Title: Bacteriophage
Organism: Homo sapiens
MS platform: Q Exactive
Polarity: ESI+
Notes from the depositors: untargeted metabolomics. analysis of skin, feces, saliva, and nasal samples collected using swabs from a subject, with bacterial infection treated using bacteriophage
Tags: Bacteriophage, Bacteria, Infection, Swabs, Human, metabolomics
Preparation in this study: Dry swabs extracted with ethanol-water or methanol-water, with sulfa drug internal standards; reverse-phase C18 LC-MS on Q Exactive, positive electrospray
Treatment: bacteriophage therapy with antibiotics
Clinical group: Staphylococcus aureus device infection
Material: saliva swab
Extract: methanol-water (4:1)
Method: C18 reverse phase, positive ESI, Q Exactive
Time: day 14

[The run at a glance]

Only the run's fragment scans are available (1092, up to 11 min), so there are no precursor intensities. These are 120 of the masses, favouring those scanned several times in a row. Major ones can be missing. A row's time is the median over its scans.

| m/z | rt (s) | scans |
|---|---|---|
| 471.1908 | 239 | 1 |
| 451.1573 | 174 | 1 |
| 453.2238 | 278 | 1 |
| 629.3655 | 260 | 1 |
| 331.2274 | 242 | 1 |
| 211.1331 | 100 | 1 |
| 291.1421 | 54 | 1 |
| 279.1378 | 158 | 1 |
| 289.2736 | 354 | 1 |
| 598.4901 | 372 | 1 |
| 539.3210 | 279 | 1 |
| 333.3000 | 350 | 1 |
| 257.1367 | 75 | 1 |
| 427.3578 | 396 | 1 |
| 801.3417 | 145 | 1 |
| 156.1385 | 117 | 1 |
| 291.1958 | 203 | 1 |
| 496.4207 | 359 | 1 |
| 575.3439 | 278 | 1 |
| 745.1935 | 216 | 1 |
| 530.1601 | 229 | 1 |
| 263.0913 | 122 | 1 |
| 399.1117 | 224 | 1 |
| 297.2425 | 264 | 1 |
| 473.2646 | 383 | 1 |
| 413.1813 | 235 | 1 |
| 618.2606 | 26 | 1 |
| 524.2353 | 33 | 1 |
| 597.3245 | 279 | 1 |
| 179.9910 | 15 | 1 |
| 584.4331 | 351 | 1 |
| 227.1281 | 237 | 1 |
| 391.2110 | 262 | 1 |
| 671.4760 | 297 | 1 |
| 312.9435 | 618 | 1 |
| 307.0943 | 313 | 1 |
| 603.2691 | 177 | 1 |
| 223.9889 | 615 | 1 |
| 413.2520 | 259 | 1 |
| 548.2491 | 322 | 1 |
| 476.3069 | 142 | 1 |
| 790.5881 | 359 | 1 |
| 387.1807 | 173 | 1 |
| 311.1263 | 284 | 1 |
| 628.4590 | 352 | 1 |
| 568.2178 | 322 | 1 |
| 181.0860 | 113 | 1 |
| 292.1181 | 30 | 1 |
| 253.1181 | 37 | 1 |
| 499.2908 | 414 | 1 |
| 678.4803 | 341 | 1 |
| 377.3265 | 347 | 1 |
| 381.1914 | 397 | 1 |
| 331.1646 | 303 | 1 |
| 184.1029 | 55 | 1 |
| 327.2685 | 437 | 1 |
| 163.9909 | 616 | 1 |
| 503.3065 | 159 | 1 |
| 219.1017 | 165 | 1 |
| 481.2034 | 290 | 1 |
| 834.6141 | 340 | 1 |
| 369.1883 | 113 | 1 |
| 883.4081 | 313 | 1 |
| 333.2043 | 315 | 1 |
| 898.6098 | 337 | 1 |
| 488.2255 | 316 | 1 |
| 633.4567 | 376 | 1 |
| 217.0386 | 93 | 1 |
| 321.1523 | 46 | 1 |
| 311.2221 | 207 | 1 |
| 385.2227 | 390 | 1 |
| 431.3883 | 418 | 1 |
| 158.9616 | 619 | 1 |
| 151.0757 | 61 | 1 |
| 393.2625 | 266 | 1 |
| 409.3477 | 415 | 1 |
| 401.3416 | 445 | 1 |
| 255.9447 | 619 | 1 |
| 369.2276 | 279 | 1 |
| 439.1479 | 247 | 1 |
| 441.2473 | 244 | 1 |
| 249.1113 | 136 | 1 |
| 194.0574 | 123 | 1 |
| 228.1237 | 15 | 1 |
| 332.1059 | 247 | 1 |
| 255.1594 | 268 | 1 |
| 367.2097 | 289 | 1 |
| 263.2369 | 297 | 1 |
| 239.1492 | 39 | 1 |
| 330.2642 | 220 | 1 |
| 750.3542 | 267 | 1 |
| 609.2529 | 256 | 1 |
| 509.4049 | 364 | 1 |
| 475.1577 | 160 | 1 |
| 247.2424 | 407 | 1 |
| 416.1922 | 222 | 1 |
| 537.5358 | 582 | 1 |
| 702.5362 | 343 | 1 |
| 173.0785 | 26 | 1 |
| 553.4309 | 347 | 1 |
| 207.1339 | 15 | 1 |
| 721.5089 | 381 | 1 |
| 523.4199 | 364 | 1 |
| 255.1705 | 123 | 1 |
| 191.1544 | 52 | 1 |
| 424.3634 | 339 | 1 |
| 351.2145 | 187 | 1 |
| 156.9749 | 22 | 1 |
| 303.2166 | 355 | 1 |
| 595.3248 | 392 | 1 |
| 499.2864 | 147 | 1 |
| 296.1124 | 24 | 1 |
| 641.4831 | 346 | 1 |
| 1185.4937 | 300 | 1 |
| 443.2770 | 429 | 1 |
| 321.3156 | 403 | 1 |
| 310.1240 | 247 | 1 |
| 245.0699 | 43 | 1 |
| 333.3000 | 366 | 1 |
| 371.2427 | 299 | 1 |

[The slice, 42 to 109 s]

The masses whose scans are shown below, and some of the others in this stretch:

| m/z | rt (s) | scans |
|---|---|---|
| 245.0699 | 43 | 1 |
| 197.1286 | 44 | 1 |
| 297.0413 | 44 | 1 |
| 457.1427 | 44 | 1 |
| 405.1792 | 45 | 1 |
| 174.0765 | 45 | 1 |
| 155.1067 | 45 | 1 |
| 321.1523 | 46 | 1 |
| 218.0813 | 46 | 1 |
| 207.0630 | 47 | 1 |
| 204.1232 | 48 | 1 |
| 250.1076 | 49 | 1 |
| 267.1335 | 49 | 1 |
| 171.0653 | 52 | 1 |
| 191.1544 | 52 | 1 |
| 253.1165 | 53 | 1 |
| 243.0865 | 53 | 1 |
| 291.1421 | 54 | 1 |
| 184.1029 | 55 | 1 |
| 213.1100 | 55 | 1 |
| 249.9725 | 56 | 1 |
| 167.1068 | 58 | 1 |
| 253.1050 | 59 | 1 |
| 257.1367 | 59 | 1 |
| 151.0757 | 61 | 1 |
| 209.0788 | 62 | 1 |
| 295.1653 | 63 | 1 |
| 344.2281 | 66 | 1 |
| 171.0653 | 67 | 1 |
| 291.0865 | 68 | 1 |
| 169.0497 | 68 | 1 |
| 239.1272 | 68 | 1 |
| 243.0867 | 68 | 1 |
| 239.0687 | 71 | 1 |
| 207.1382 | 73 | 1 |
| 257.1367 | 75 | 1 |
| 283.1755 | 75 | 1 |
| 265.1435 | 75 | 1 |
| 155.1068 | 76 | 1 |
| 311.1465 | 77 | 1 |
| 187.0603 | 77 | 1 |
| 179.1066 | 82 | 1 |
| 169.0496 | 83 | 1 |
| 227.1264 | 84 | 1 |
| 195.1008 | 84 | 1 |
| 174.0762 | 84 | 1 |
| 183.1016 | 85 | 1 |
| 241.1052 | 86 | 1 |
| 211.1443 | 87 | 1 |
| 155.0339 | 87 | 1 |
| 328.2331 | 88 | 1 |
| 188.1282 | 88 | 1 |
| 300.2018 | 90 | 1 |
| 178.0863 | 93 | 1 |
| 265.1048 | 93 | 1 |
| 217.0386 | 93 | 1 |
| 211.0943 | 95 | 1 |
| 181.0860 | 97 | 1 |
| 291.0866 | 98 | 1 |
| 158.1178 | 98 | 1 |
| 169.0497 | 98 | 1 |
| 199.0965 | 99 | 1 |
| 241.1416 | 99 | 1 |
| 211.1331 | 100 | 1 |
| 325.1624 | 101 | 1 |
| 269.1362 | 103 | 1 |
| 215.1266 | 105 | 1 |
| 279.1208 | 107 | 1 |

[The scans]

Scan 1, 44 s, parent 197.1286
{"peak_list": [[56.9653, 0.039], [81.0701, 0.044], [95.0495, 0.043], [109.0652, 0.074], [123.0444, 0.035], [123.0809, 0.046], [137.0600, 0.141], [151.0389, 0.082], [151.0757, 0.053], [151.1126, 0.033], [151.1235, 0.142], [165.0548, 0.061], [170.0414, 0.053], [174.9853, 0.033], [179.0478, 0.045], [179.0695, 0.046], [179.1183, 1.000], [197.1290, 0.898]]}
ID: The ion is C10H17N2O2+. Confidence 1.00.
Peak formulas, by exact mass:
m/z 81.0701 C6H9+
m/z 95.0495 C6H7O+
m/z 109.0652 C7H9O+ loss of C3H8N2O
m/z 123.0809 C8H11O+ loss of C2H6N2O
m/z 137.0600 C8H9O2+ loss of C2H8N2
m/z 151.0757 C9H11O2+ loss of CH6N2
m/z 151.1235 C9H15N2+ loss of CH2O2
m/z 179.1183 C10H15N2O+ loss of H2O
m/z 197.1290 precursor

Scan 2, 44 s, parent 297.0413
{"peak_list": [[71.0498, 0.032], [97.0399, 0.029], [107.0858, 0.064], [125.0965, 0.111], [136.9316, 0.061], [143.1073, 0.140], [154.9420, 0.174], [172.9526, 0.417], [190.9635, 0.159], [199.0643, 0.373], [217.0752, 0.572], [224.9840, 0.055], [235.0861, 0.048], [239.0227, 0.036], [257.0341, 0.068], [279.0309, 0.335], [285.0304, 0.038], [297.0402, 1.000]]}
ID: Losses from the precursor: H2O to 279.0309, HPO3 to 217.0752, H3PO4 to 199.0643. By mass alone: 107.0858 C8H11+, 97.0399 C4H5N2O+.

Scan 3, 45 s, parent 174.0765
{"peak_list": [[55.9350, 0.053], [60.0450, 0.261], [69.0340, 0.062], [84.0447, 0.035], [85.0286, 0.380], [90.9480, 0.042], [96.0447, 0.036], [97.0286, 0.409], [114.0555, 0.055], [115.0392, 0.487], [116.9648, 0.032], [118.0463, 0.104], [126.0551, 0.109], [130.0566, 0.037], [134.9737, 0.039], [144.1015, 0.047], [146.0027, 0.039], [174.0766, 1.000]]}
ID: The ion is C7H12NO4+. Confidence 0.99.
Peak formulas, by exact mass:
m/z 60.0450 C2H6NO+
m/z 69.0340 C4H5O+
m/z 84.0447 C4H6NO+ loss of C3H6O3
m/z 85.0286 C4H5O2+ loss of C3H7NO2
m/z 96.0447 C5H6NO+ loss of C2H6O3
m/z 97.0286 C5H5O2+ loss of C2H7NO2
m/z 114.0555 C5H8NO2+ loss of C2H4O2
m/z 115.0392 C5H7O3+ loss of C2H5NO
m/z 126.0551 C6H8NO2+ loss of CH4O2
m/z 174.0766 precursor
Chance of each structure for C7H13NO5 [M+H-H2O]+:
CC(=O)NC1OC(CO)C(O)C1O, p=0.27
none of these, p=0.73

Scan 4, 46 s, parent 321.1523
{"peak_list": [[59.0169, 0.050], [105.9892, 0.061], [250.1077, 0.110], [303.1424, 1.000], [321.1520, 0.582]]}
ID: The ion is C12H26NaO8+. Confidence 0.92.
Peak formulas, by exact mass:
m/z 303.1424 C12H24NaO7+ loss of H2O
m/z 321.1520 precursor

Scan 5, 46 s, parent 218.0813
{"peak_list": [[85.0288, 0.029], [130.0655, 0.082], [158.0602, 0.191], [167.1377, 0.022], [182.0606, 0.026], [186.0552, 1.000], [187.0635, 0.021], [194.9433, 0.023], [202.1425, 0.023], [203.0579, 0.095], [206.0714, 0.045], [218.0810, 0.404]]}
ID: C12H12NO3+; most likely C12H11NO3 as [M+H]+. No structure assigned. Confidence 0.87.
Peak formulas, by exact mass:
m/z 130.0655 C9H8N+ loss of C3H4O3
m/z 158.0602 C10H8NO+ loss of C2H4O2
m/z 186.0552 C11H8NO2+ loss of CH4O
m/z 218.0810 precursor

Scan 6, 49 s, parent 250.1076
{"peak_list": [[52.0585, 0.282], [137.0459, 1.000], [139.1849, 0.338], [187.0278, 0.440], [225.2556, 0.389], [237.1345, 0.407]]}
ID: The ion is C13H16NO4+. Another ion of the same compound would help confirm this.

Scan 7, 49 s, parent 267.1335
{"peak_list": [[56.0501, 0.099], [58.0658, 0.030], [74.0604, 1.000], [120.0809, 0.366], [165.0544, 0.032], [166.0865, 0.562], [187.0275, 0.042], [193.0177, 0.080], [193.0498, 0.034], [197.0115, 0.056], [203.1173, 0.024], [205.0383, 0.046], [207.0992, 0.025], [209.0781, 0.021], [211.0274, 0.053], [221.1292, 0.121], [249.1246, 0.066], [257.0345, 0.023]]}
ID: [M+H]+ of H-Thr-Phe-OH (C13H18N2O4); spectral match. CC(O)C(N)C(=O)NC(Cc1ccccc1)C(=O)O.
Peak formulas, by exact mass:
m/z 56.0501 C3H6N+
m/z 58.0658 C3H8N+
m/z 74.0604 C3H8NO+
m/z 120.0809 C8H10N+ phenylalanine immonium
m/z 166.0865 C9H12NO2+
m/z 203.1173 C12H15N2O+ loss of CH2O2 + H2O
m/z 221.1292 C12H17N2O2+ loss of CH2O2
m/z 249.1246 C13H17N2O3+ loss of H2O

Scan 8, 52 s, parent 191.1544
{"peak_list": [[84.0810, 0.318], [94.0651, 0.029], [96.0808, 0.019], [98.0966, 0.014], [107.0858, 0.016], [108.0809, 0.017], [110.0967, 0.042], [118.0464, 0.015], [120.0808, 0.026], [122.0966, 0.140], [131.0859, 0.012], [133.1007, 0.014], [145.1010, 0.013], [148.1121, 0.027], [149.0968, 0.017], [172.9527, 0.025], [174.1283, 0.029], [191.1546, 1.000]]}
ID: The ion is C12H19N2+. Confidence 0.92.
Peak formulas, by exact mass:
m/z 84.0810 C5H10N+
m/z 94.0651 C6H8N+ loss of C6H11N
m/z 96.0808 C6H10N+ loss of C6H9N
m/z 98.0966 C6H12N+ loss of C6H7N
m/z 107.0858 C8H11+ loss of C4H8N2
m/z 108.0809 C7H10N+ loss of C5H9N
m/z 110.0967 C7H12N+ loss of C5H7N
m/z 120.0808 C8H10N+ loss of C4H9N
m/z 122.0966 C8H12N+ loss of C4H7N
m/z 133.1007 C10H13+ loss of C2H6N2
m/z 148.1121 C10H14N+ loss of C2H5N
m/z 174.1283 C12H16N+ loss of NH3
m/z 191.1546 precursor

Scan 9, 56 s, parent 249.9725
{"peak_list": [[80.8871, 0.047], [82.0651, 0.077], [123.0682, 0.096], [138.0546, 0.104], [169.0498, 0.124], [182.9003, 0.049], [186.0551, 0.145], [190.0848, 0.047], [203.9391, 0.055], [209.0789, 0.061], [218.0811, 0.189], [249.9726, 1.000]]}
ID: Not annotated.

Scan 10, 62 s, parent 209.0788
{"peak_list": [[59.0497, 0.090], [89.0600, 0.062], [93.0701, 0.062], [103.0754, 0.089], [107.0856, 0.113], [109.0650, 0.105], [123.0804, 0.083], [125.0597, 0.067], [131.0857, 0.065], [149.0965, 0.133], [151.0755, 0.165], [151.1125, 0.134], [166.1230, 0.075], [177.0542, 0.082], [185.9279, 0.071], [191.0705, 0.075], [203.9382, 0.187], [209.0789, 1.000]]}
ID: By mass alone: 125.0597 C7H9O2+, 123.0804 C8H11O+, 109.0650 C7H9O+, 107.0856 C8H11+, 103.0754 C5H11O2+, 93.0701 C7H9+, 89.0600 C4H9O2+, 59.0497 C3H7O+. Commonly read as 89.0600 (polyethylene glycol unit), though other structures fit.

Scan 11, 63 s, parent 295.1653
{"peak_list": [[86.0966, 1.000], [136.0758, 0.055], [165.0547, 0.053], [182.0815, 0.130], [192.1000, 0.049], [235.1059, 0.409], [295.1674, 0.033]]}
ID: [M+H]+ of C15H22N2O4; a weak lead is H-Leu-Tyr-OH, CC(C)CC(N)C(=O)NC(Cc1ccc(O)cc1)C(=O)O or something close to it. Confidence 0.63. Likely class: Carboxylic acids and derivatives.
Peak formulas, by exact mass:
m/z 86.0966 C5H12N+
m/z 136.0758 C8H10NO+
m/z 165.0547 C9H9O3+
m/z 182.0815 C9H12NO3+
m/z 295.1674 precursor

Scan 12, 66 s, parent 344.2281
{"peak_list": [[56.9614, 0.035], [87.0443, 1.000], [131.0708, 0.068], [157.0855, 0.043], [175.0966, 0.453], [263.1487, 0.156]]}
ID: Tentatively heptaethylene glycol, OCCOCCOCCOCCOCCOCCOCCO (C14H30O8, [M+NH4]+). Confidence 0.67.
Peak formulas, by exact mass:
m/z 87.0443 C4H7O2+
m/z 131.0708 C6H11O3+
m/z 157.0855 C8H13O3+
m/z 175.0966 C8H15O4+
m/z 263.1487 C12H23O6+
Chance of each structure for C14H30O8 [M+NH4]+:
heptaethylene glycol, OCCOCCOCCOCCOCCOCCOCCO, p=0.67
none of these, p=0.33

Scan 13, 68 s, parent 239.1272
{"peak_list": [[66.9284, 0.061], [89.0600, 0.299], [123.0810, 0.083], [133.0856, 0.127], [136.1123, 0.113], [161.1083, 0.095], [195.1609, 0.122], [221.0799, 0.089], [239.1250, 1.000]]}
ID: By mass alone: 136.1123 C9H14N+, 133.0856 C6H13O3+, 123.0810 C8H11O+, 89.0600 C4H9O2+. Commonly read as 133.0856 (polyethylene glycol unit), 89.0600 (polyethylene glycol unit), though other structures fit.

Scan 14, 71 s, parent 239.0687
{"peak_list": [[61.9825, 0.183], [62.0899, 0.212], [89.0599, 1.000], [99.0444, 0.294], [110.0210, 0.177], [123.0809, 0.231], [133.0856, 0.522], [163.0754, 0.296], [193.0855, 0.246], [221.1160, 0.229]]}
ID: By mass alone: 133.0856 C6H13O3+, 99.0444 C5H7O2+, 89.0599 C4H9O2+. Commonly read as 133.0856 (polyethylene glycol unit), 89.0599 (polyethylene glycol unit), though other structures fit.

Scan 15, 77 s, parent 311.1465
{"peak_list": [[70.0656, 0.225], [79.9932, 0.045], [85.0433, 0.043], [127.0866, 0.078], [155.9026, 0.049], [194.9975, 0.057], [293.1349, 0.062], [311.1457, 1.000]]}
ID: By mass alone: 127.0866 C6H11N2O+, 70.0656 C4H8N+. Commonly read as 70.0656 (proline immonium), though other structures fit. Ranked ion formulas (unconfirmed): C12H19N6O4+, score 0.28.

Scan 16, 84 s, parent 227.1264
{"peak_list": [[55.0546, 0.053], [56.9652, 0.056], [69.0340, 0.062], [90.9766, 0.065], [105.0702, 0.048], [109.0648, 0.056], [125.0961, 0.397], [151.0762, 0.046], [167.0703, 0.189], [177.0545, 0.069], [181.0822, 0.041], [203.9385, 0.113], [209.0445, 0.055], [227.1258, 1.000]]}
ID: By mass alone: 125.0961 C8H13O+, 109.0648 C7H9O+, 105.0702 C8H9+, 69.0340 C4H5O+, 55.0546 C4H7+.

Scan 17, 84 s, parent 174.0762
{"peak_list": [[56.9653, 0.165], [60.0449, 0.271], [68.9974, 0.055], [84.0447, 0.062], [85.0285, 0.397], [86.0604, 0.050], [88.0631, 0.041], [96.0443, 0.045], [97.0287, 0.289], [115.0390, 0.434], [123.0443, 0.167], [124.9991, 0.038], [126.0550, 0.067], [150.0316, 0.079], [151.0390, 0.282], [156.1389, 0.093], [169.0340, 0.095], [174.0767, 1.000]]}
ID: The ion is C7H12NO4+. Confidence 0.99.
Peak formulas, by exact mass:
m/z 60.0449 C2H6NO+
m/z 68.9974 C3HO2+
m/z 84.0447 C4H6NO+ loss of C3H6O3
m/z 85.0285 C4H5O2+ loss of C3H7NO2
m/z 86.0604 C4H8NO+ loss of C3H4O3
m/z 96.0443 C5H6NO+ loss of C2H6O3
m/z 97.0287 C5H5O2+ loss of C2H7NO2
m/z 115.0390 C5H7O3+ loss of C2H5NO
m/z 126.0550 C6H8NO2+ loss of CH4O2
m/z 174.0767 precursor
Chance of each structure for C7H13NO5 [M+H-H2O]+:
CC(=O)NC1OC(CO)C(O)C1O, p=0.27
none of these, p=0.73

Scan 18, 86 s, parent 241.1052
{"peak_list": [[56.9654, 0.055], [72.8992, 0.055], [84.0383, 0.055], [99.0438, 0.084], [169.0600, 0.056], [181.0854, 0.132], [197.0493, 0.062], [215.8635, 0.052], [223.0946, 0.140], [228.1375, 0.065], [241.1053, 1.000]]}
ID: Tentative composition C10H18NaO5+. A better scan would help confirm this.

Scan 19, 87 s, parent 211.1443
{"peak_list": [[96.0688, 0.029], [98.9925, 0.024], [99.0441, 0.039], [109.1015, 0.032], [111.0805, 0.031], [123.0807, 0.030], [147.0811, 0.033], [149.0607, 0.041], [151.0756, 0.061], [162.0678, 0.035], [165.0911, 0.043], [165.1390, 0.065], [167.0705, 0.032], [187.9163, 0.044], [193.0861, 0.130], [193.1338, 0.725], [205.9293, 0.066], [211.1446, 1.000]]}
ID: The ion is C11H19N2O2+. Confidence 1.00.
Peak formulas, by exact mass:
m/z 99.0441 C5H7O2+
m/z 109.1015 C8H13+
m/z 111.0805 C7H11O+
m/z 123.0807 C8H11O+ loss of C3H8N2O
m/z 147.0811 C10H11O+
m/z 151.0756 C9H11O2+ loss of C2H8N2
m/z 165.0911 C10H13O2+ loss of CH6N2
m/z 165.1390 C10H17N2+ loss of CH2O2
m/z 193.1338 C11H17N2O+ loss of H2O
m/z 211.1446 precursor

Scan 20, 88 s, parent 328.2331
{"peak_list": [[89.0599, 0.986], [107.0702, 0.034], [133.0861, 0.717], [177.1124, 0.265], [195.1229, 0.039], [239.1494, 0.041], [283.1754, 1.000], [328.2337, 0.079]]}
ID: Tentatively CCOCCOCCOCCOCCOCCOCCO (C14H30O7, [M+NH4]+). Confidence 0.63. Likely class: Organooxygen compounds.
Peak formulas, by exact mass:
m/z 89.0599 C4H9O2+
m/z 133.0861 C6H13O3+
m/z 177.1124 C8H17O4+
m/z 239.1494 C10H23O6+ loss of C4H11NO
m/z 283.1754 C12H27O7+ loss of C2H7N
m/z 328.2337 precursor
Chance of each structure for C14H30O7 [M+NH4]+:
CCOCCOCCOCCOCCOCCOCCO, p=0.63
none of these, p=0.37

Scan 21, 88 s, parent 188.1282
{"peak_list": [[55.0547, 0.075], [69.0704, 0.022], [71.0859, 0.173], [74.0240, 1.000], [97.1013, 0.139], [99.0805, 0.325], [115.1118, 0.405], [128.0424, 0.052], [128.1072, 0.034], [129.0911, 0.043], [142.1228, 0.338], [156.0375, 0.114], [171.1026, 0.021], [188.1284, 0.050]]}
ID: Tentatively 2-amino-4-oxononanoic acid, CCCCCC(=O)CC(N)C(=O)O (C9H17NO3, [M+H]+). Confidence 0.69. Likely class: Carboxylic acids and derivatives.
Peak formulas, by exact mass:
m/z 55.0547 C4H7+
m/z 71.0859 C5H11+
m/z 74.0240 C2H4NO2+
m/z 97.1013 C7H13+ loss of C2H5NO3
m/z 99.0805 C6H11O+ loss of C3H7NO2
m/z 115.1118 C7H15O+ loss of C2H3NO2
m/z 129.0911 C7H13O2+ loss of C2H5NO
m/z 142.1228 C8H16NO+ loss of CH2O2
m/z 188.1284 precursor
Chance of each structure for C9H17NO3 [M+H]+:
2-amino-4-oxononanoic acid, CCCCCC(=O)CC(N)C(=O)O, p=0.69
none of these, p=0.31

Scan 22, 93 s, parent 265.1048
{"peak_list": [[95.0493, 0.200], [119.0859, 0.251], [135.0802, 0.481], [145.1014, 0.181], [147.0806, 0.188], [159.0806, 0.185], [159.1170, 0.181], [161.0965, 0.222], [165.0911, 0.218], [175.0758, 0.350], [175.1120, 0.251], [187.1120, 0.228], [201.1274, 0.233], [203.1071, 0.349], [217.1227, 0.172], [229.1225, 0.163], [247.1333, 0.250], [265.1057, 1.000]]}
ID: Tentative composition C12H18NaO5+. A better scan would help confirm this. Confidence 0.69.
Peak formulas, by exact mass:
m/z 95.0493 C6H7O+
m/z 119.0859 C9H11+
m/z 135.0802 C9H11O+
m/z 145.1014 C11H13+
m/z 147.0806 C10H11O+
m/z 159.0806 C11H11O+
m/z 161.0965 C11H13O+
m/z 165.0911 C10H13O2+
m/z 175.0758 C11H11O2+
m/z 265.1057 precursor

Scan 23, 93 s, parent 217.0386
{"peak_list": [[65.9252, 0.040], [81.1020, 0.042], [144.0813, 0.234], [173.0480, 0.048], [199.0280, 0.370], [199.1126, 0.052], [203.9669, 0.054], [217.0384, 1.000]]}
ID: Losses from the precursor: H2O to 199.0280, CO2 to 173.0480.

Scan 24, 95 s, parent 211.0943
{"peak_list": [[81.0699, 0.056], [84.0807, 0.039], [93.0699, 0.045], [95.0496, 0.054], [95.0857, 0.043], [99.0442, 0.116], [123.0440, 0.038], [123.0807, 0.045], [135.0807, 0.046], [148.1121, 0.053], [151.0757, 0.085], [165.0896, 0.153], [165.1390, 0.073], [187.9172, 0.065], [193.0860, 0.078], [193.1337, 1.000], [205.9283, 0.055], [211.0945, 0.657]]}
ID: Tentative composition C9H16NaO4+. A better scan would help confirm this.

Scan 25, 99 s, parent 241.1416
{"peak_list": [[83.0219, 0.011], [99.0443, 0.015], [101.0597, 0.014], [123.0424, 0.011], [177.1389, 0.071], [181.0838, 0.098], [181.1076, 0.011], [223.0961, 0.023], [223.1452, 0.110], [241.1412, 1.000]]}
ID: By mass alone: 101.0597 C5H9O2+, 99.0443 C5H7O2+.

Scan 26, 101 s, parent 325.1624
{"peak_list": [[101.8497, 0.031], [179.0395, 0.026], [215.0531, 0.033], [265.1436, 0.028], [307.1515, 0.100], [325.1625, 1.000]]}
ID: The ion is C15H26NaO6+. Confidence 0.98.
Peak formulas, by exact mass:
m/z 215.0531 C7H12NaO6+
m/z 265.1436 C15H21O4+
m/z 307.1515 C15H24NaO5+ loss of H2O
m/z 325.1625 precursor

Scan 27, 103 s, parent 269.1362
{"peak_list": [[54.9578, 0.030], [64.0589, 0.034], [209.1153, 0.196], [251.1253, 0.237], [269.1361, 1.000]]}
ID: The ion is C12H22NaO5+. Confidence 0.97.
Peak formulas, by exact mass:
m/z 209.1153 C10H18NaO3+ loss of C2H4O2
m/z 251.1253 C12H20NaO4+ loss of H2O
m/z 269.1361 precursor

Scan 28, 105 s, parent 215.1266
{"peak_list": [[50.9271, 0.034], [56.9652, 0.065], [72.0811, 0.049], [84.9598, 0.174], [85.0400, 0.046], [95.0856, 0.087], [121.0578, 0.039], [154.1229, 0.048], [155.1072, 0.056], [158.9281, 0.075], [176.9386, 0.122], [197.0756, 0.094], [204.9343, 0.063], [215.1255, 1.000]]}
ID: Likely inorganic or metal-containing ion. A better scan would help confirm this. Confidence 0.78.

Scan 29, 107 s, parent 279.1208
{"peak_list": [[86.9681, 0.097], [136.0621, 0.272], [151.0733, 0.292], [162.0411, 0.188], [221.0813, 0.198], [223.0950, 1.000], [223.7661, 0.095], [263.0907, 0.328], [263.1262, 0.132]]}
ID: By mass alone: 162.0411 C6H4N5O+, 136.0621 C5H6N5+. Commonly read as 136.0621 (protonated adenine), though other structures fit.

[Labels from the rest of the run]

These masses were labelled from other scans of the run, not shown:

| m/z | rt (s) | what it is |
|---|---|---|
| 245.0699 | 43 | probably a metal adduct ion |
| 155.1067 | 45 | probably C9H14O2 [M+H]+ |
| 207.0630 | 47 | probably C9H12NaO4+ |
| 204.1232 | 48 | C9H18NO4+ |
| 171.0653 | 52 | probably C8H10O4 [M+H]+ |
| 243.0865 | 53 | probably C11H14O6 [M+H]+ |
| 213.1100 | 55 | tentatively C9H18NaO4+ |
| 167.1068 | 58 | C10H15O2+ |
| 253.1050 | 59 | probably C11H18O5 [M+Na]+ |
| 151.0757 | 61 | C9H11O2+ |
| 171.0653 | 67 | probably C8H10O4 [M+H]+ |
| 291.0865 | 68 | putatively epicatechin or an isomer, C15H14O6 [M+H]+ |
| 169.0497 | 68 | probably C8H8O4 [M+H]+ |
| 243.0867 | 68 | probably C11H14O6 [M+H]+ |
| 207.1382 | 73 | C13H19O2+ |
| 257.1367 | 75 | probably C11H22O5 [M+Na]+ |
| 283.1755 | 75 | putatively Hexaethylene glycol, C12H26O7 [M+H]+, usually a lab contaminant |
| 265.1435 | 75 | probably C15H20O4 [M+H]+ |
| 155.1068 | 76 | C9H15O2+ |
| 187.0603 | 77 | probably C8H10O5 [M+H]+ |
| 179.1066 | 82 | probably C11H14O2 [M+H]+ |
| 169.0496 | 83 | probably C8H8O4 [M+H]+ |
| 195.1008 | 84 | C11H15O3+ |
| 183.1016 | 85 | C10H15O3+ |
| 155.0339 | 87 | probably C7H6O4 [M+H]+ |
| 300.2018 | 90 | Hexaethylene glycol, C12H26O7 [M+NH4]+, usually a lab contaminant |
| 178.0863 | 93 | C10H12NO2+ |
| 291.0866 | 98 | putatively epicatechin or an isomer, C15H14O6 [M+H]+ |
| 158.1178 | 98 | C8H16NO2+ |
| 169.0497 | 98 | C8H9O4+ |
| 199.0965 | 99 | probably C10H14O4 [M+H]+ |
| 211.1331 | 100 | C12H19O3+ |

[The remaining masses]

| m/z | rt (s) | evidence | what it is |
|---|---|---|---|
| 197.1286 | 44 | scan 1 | C10H17N2O2+ |
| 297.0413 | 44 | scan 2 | not assigned |
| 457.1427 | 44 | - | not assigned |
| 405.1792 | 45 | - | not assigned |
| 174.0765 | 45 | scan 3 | C7H12NO4+ |
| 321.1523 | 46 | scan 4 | C12H26NaO8+ |
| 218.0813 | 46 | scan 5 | probably C12H11NO3 [M+H]+ |
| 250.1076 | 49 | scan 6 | probably C13H16NO4+ |
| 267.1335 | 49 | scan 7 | putatively H-Thr-Phe-OH, C13H18N2O4 [M+H]+ |
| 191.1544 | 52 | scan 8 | C12H19N2+ |
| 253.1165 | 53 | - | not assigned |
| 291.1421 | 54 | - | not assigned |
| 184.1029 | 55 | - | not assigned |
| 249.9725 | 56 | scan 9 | not assigned |
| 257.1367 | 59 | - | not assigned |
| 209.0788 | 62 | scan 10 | not assigned |
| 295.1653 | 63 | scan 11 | tentatively H-Leu-Tyr-OH or an isomer, C15H22N2O4 [M+H]+ |
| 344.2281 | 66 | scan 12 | tentatively heptaethylene glycol, C14H30O8 [M+NH4]+, usually a lab contaminant |
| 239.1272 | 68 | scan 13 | not assigned |
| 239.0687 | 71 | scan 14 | not assigned |
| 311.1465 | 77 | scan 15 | not assigned |
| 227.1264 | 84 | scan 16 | not assigned |
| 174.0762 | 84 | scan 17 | C7H12NO4+ |
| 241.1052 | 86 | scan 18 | tentatively C10H18NaO5+ |
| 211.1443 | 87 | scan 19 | C11H19N2O2+ |
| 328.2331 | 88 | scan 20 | tentatively CCOCCOCCOCCOCCOCCOCCO, C14H30O7 [M+NH4]+, usually a lab contaminant |
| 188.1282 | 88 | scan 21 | tentatively 2-amino-4-oxononanoic acid, C9H17NO3 [M+H]+ |
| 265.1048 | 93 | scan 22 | tentatively C12H18NaO5+ |
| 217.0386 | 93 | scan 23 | not assigned |
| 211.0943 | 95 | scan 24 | tentatively C9H16NaO4+ |
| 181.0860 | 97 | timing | probably [M+H-H2O]+ of the molecule that gives 199.0965 (C10H14O4) |
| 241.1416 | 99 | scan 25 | not assigned |
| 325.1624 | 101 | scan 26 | C15H26NaO6+ |
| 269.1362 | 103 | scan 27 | C12H22NaO5+ |
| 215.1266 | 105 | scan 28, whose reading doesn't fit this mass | not assigned |
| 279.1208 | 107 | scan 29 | not assigned |

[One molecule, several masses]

- At 99 s, 2 masses probably come from one molecule, C10H14O4: 199.0965 [M+H]+ and 181.0860 [M+H-H2O]+.